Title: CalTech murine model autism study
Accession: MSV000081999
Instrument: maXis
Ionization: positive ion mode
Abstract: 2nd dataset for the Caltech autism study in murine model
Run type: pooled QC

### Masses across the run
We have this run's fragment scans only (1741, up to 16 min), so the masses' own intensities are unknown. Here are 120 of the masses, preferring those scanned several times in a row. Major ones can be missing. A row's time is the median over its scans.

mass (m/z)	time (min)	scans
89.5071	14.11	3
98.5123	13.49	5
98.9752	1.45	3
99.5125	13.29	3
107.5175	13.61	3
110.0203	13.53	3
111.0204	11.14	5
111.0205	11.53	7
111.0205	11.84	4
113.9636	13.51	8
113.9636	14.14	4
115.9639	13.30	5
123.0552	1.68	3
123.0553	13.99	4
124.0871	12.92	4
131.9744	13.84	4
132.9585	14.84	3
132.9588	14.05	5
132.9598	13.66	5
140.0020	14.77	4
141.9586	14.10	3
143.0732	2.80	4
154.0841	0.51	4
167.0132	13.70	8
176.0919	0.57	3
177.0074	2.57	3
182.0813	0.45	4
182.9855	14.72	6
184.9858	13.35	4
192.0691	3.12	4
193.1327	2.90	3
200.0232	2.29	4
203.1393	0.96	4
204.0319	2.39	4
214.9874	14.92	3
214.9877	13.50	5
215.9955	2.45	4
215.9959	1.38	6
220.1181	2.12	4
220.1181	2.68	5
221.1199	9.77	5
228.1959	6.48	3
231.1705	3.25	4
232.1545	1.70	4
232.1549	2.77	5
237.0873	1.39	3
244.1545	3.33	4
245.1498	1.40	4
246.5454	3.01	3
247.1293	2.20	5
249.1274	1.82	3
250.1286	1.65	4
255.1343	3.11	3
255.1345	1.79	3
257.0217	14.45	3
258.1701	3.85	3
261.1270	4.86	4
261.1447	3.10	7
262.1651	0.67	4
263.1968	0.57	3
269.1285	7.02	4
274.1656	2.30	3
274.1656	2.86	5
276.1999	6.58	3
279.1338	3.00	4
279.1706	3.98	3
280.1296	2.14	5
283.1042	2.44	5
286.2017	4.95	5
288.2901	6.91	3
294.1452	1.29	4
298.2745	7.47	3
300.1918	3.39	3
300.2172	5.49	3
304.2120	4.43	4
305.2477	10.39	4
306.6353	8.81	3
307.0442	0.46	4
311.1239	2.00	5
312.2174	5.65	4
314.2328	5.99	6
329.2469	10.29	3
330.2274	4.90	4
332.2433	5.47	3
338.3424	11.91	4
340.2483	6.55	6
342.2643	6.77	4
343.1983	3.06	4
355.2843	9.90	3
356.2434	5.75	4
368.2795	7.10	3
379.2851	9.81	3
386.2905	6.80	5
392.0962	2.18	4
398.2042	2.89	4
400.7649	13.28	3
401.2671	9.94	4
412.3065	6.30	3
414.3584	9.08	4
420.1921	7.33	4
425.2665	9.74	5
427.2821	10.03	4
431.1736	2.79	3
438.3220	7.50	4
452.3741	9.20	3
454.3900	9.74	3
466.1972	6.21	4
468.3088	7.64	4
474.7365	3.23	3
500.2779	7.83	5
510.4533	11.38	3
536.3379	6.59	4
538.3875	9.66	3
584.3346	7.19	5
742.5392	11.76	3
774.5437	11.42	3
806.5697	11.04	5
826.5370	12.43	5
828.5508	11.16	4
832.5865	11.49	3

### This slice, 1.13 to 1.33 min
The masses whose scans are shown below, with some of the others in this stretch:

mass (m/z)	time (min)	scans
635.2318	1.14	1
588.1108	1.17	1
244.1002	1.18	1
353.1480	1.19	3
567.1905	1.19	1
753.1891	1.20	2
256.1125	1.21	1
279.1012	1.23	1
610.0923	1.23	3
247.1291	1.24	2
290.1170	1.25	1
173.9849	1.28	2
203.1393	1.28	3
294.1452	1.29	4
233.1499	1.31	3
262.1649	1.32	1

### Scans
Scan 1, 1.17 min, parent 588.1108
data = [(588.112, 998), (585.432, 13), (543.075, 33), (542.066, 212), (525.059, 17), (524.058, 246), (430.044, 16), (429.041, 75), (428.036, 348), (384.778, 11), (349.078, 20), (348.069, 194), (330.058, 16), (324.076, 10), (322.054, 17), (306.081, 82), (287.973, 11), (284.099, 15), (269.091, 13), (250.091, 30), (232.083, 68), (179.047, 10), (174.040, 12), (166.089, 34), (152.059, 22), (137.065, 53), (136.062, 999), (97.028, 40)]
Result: [M+H]+ of C17H27N5O14P2; a weak lead is CCOC1OC(COP(=O)(O)OP(=O)(O)OCC2OC(n3cnc4c(N)ncnc43)C(O)C2O)C(O)C1O or something close to it. Confidence 0.67. Class: Purine nucleotides.
Annotated peaks:
588.112: precursor
524.058: C15H20N5O12P2+
136.062: C5H6N5+

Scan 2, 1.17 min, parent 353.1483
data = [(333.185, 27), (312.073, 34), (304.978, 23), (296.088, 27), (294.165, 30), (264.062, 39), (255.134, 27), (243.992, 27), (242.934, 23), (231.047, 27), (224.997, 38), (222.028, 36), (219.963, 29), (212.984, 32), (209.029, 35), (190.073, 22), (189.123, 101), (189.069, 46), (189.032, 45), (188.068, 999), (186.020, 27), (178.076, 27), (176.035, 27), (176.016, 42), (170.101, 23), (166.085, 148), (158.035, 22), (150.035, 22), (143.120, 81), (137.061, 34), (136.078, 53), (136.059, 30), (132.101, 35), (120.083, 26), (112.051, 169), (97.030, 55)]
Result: Ion formula probably C18H22N2NaO4+. Confidence 0.59.
Annotated peaks:
189.123: C8H17N2O3+
188.068: C9H11NNaO2+
166.085: C9H12NO2+

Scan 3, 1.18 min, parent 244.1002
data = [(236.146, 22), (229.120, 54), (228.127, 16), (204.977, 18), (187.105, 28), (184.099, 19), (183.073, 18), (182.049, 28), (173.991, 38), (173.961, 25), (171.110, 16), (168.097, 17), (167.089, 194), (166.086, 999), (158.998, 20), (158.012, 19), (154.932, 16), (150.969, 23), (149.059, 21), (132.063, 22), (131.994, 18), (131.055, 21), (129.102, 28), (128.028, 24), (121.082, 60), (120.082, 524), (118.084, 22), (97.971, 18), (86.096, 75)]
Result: Candidate ion formulas, none certain: C11H18NO3S+, score 0.56. Top candidate: [M+H]+ of C11H17NO3S. Under C11H18NO3S+: assigned ions: 166.086 C9H12NO2+, 120.082 C8H10N+, 86.096 C5H12N+.

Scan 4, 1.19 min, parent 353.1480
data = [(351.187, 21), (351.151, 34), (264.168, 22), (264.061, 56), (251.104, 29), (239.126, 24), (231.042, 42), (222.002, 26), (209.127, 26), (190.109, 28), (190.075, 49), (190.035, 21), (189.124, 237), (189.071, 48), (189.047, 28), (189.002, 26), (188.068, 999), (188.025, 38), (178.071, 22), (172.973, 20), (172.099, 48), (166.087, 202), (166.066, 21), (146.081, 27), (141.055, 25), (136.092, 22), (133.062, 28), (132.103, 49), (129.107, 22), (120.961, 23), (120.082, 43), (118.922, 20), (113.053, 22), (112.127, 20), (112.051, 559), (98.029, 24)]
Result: Ion formula probably C18H22N2NaO4+. Confidence 0.89.
Annotated peaks:
189.124: C8H17N2O3+
188.068: C9H11NNaO2+
166.087: C9H12NO2+
132.103: C6H14NO2+
120.082: C8H10N+

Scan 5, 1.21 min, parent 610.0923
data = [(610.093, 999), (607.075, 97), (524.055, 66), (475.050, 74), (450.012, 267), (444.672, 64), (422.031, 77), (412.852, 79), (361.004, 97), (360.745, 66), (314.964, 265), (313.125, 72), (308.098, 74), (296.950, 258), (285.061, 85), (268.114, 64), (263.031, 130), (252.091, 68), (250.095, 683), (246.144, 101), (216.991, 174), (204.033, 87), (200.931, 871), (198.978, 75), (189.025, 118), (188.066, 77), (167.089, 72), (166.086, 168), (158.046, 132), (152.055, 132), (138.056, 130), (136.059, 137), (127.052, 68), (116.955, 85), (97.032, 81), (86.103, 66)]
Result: Elutes with scan 1, and the two masses fit one molecule, C17H27N5O14P2, as [M+H]+ there and [M+Na]+ here. So this ion is probably C17H27N5NaO14P2+.
Annotated peaks:
610.093: precursor
524.055: C13H21N5NaO12P2+ (C4H6O2 lost)
246.144: C10H20N3O4+
188.066: C6H10N3O4+

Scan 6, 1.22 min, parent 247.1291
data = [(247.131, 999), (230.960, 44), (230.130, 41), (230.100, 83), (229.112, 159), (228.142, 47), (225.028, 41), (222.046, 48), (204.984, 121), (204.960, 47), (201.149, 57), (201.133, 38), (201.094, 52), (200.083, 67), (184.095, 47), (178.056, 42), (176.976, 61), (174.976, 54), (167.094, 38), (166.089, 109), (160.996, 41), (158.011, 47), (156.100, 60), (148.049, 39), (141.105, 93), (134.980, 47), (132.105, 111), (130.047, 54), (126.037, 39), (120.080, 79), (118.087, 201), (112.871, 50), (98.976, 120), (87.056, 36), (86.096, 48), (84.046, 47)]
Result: Precursor loses C5H7NO3 to 118.087. By mass alone: 118.087 C5H12NO2+.

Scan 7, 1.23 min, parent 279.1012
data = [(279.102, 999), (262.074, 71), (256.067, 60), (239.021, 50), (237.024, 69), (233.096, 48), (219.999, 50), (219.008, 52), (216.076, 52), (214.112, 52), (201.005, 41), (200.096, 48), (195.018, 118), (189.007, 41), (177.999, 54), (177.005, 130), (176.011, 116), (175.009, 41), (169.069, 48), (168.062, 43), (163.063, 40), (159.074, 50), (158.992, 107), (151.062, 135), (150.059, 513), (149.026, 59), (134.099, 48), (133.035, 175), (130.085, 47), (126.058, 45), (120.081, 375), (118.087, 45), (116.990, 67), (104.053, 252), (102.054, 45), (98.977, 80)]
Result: [M+H]+ of C10H18N2O5S; a weak lead is gamma-Glutamylmethionine, CSCCC(NC(=O)CCC(N)C(=O)O)C(=O)O or something close to it. Confidence 0.58. Class: Carboxylic acids and derivatives.
Ranked candidates for C10H18N2O5S [M+H]+:
gamma-Glutamylmethionine, CSCCC(NC(=O)CCC(N)C(=O)O)C(=O)O 45%
Gaburedin F, CSCCC(NC(=O)NCCCC(=O)O)C(=O)O 8%
Glu-Met, CSCCC(NC(=O)C(N)CCC(=O)O)C(=O)O 6%
not listed 41%
Annotated peaks:
279.102: precursor
262.074: C10H16NO5S+ (NH3 lost)
233.096: C9H17N2O3S+ (CH2O2 lost)
150.059: C5H12NO2S+
134.099: C6H16NS+
120.081: C8H10N+
118.087: C5H12NO2+
104.053: C4H10NS+
98.977: C3HNOS+•

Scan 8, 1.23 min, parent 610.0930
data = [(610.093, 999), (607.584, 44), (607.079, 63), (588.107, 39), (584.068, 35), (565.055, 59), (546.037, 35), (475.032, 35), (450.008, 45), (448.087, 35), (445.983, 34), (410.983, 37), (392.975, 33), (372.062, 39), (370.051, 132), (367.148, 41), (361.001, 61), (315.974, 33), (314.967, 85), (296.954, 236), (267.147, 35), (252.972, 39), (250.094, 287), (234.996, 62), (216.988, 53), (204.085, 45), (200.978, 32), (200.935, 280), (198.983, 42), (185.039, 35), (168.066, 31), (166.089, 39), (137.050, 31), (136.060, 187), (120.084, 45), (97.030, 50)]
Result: Elutes with scan 1, and together they fit one molecule, C17H27N5O14P2, as [M+H]+ there and [M+Na]+ here. So this ion is probably C17H27N5NaO14P2+.
Ranked candidates for C17H27N5O14P2 [M+Na]+:
CCOC1OC(COP(=O)(O)OP(=O)(O)OCC2OC(n3cnc4c(N)ncnc43)C(O)C2O)C(O)C1O 22%
CC1CC(OP(=O)(O)OP(=O)(O)OCC2OC(n3cnc4c(=O)[nH]c(N)nc43)C(O)C2O)C(O)C(O)C1O 4%
Nc1ncnc2c1ncn2C1OC(COP(=O)(O)OP(=O)(O)OC2CC(CO)C(O)C(O)C2O)C(O)C1O 4%
not listed 70%
Annotated peaks:
610.093: precursor
475.032: C16H17N2O11P2+
367.148: C15H24N2NaO7+

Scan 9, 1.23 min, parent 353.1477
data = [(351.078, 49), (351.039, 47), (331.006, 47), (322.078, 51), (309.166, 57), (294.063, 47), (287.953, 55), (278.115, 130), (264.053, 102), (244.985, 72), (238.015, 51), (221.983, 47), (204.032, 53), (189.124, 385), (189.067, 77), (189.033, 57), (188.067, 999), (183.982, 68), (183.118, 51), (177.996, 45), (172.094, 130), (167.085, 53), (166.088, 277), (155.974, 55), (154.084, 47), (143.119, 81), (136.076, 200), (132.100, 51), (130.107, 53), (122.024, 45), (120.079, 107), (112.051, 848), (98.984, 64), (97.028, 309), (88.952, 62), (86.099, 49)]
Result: Ion formula probably C18H22N2NaO4+. Confidence 0.59.
Annotated peaks:
278.115: C16H17NNaO2+ (C2H5NO2 lost)
189.124: C8H17N2O3+
183.118: C14H15+
172.094: C6H15NNaO3+
167.085: C13H11+
154.084: C6H13NNaO2+
136.076: C8H10NO+
122.024: C6H4NO2+
120.079: C6H11NNa+
97.028: C5H5O2+

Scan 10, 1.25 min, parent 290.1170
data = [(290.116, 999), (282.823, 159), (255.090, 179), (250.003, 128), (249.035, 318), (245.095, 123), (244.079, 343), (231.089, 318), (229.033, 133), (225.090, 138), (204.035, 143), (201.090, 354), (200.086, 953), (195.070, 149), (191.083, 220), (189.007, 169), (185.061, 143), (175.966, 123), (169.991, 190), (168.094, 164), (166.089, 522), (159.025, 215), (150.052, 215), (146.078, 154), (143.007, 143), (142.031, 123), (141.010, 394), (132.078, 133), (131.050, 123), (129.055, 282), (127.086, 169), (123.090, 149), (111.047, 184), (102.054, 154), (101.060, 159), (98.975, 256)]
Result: Precursor loses CH3NO to 245.095. By mass alone: 129.055 C6H9O3+, 101.060 C5H9O2+.

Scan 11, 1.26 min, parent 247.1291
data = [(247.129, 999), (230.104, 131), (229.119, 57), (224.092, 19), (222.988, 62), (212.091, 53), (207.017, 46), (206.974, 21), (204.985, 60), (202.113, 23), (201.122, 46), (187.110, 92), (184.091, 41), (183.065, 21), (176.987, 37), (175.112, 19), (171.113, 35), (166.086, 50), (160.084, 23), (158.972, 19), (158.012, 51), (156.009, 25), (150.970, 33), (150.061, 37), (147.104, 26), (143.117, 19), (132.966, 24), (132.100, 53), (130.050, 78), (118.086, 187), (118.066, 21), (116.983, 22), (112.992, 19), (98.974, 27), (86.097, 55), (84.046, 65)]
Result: Likely formula C10H18N2O5 ([M+H]+, ion C10H19N2O5+).

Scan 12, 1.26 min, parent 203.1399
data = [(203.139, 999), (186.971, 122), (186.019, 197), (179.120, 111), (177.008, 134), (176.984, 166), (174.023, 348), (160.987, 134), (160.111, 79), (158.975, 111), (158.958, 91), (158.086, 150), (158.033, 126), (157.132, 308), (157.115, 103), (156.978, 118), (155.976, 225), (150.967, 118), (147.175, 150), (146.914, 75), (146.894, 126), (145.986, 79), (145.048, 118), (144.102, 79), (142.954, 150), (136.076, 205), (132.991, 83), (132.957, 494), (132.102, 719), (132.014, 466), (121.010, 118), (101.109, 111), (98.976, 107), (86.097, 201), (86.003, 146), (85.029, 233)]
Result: Composition C9H19N2O3+; not identified further. A better scan would help confirm this. Much of the strong signal is not assigned to this ion.

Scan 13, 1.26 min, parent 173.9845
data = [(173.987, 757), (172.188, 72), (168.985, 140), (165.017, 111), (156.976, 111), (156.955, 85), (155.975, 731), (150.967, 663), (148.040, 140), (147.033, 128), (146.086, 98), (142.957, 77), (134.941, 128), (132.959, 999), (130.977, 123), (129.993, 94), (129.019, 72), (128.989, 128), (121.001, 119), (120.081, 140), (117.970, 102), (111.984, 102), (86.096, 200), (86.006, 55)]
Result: Reads as inorganic or metal-containing ion. Confidence 0.80.

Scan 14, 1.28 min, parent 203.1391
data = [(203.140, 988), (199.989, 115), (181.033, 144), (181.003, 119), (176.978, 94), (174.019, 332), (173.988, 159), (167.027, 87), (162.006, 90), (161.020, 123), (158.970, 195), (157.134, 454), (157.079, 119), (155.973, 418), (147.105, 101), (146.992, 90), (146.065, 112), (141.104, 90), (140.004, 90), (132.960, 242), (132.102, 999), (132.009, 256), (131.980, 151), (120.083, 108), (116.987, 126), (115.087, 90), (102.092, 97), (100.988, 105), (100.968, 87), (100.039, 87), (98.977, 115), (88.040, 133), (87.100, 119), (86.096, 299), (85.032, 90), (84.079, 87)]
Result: Likely formula C9H18N2O3 ([M+H]+, ion C9H19N2O3+). Much of the strong signal is not assigned to this ion.

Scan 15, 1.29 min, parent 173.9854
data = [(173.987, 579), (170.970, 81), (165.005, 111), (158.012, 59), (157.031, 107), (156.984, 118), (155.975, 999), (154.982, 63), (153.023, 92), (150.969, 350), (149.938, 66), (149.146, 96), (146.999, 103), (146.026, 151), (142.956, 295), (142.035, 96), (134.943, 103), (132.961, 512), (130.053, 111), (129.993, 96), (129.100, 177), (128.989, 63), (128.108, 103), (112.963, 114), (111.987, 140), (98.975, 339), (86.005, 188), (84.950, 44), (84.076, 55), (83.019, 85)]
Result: Ion formula probably C5H4NO4S+.

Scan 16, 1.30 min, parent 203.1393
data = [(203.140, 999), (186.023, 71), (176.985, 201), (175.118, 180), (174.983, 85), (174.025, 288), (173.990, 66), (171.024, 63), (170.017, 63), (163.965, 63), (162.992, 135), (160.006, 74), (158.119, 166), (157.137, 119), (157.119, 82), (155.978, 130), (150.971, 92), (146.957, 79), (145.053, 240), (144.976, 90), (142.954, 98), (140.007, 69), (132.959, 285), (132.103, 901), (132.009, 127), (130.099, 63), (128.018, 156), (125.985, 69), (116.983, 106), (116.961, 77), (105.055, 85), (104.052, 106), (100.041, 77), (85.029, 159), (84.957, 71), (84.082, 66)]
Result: Composition C9H19N2O3+; not identified further. A better scan would help confirm this.

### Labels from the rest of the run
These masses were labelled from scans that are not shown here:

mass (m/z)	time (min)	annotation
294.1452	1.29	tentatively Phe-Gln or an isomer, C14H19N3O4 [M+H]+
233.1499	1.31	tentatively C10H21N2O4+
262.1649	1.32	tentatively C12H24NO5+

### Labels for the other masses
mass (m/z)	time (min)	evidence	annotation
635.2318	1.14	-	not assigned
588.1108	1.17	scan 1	tentatively CCOC1OC(COP(=O)(O)OP(=O)(O)OCC2OC(n3cnc4c(N)ncnc43)C(O)C2O)C(O)C1O or an isomer, C17H27N5O14P2 [M+H]+
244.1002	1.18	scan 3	not assigned
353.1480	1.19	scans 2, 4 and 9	tentatively C18H22N2NaO4+
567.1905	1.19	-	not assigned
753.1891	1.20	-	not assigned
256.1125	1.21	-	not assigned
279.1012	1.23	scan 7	tentatively gamma-Glutamylmethionine or an isomer, C10H18N2O5S [M+H]+
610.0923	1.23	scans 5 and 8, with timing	probably [M+Na]+ of the molecule that gives 588.1108 (C17H27N5O14P2)
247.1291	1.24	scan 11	probably C10H18N2O5 [M+H]+
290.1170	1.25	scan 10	not assigned
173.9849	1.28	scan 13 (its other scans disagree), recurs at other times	probably an inorganic or metal-containing ion (perhaps background, or a peak's tail)
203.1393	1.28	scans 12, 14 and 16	probably C9H18N2O3 [M+H]+ (the spectrum may be mixed)

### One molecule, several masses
- At 1.17 min, 2 masses probably come from one molecule, tentatively CCOC1OC(COP(=O)(O)OP(=O)(O)OCC2OC(n3cnc4c(N)ncnc43)C(O)C2O)C(O)C1O or an isomer (C17H27N5O14P2): 588.1108 [M+H]+ and 610.0923 [M+Na]+.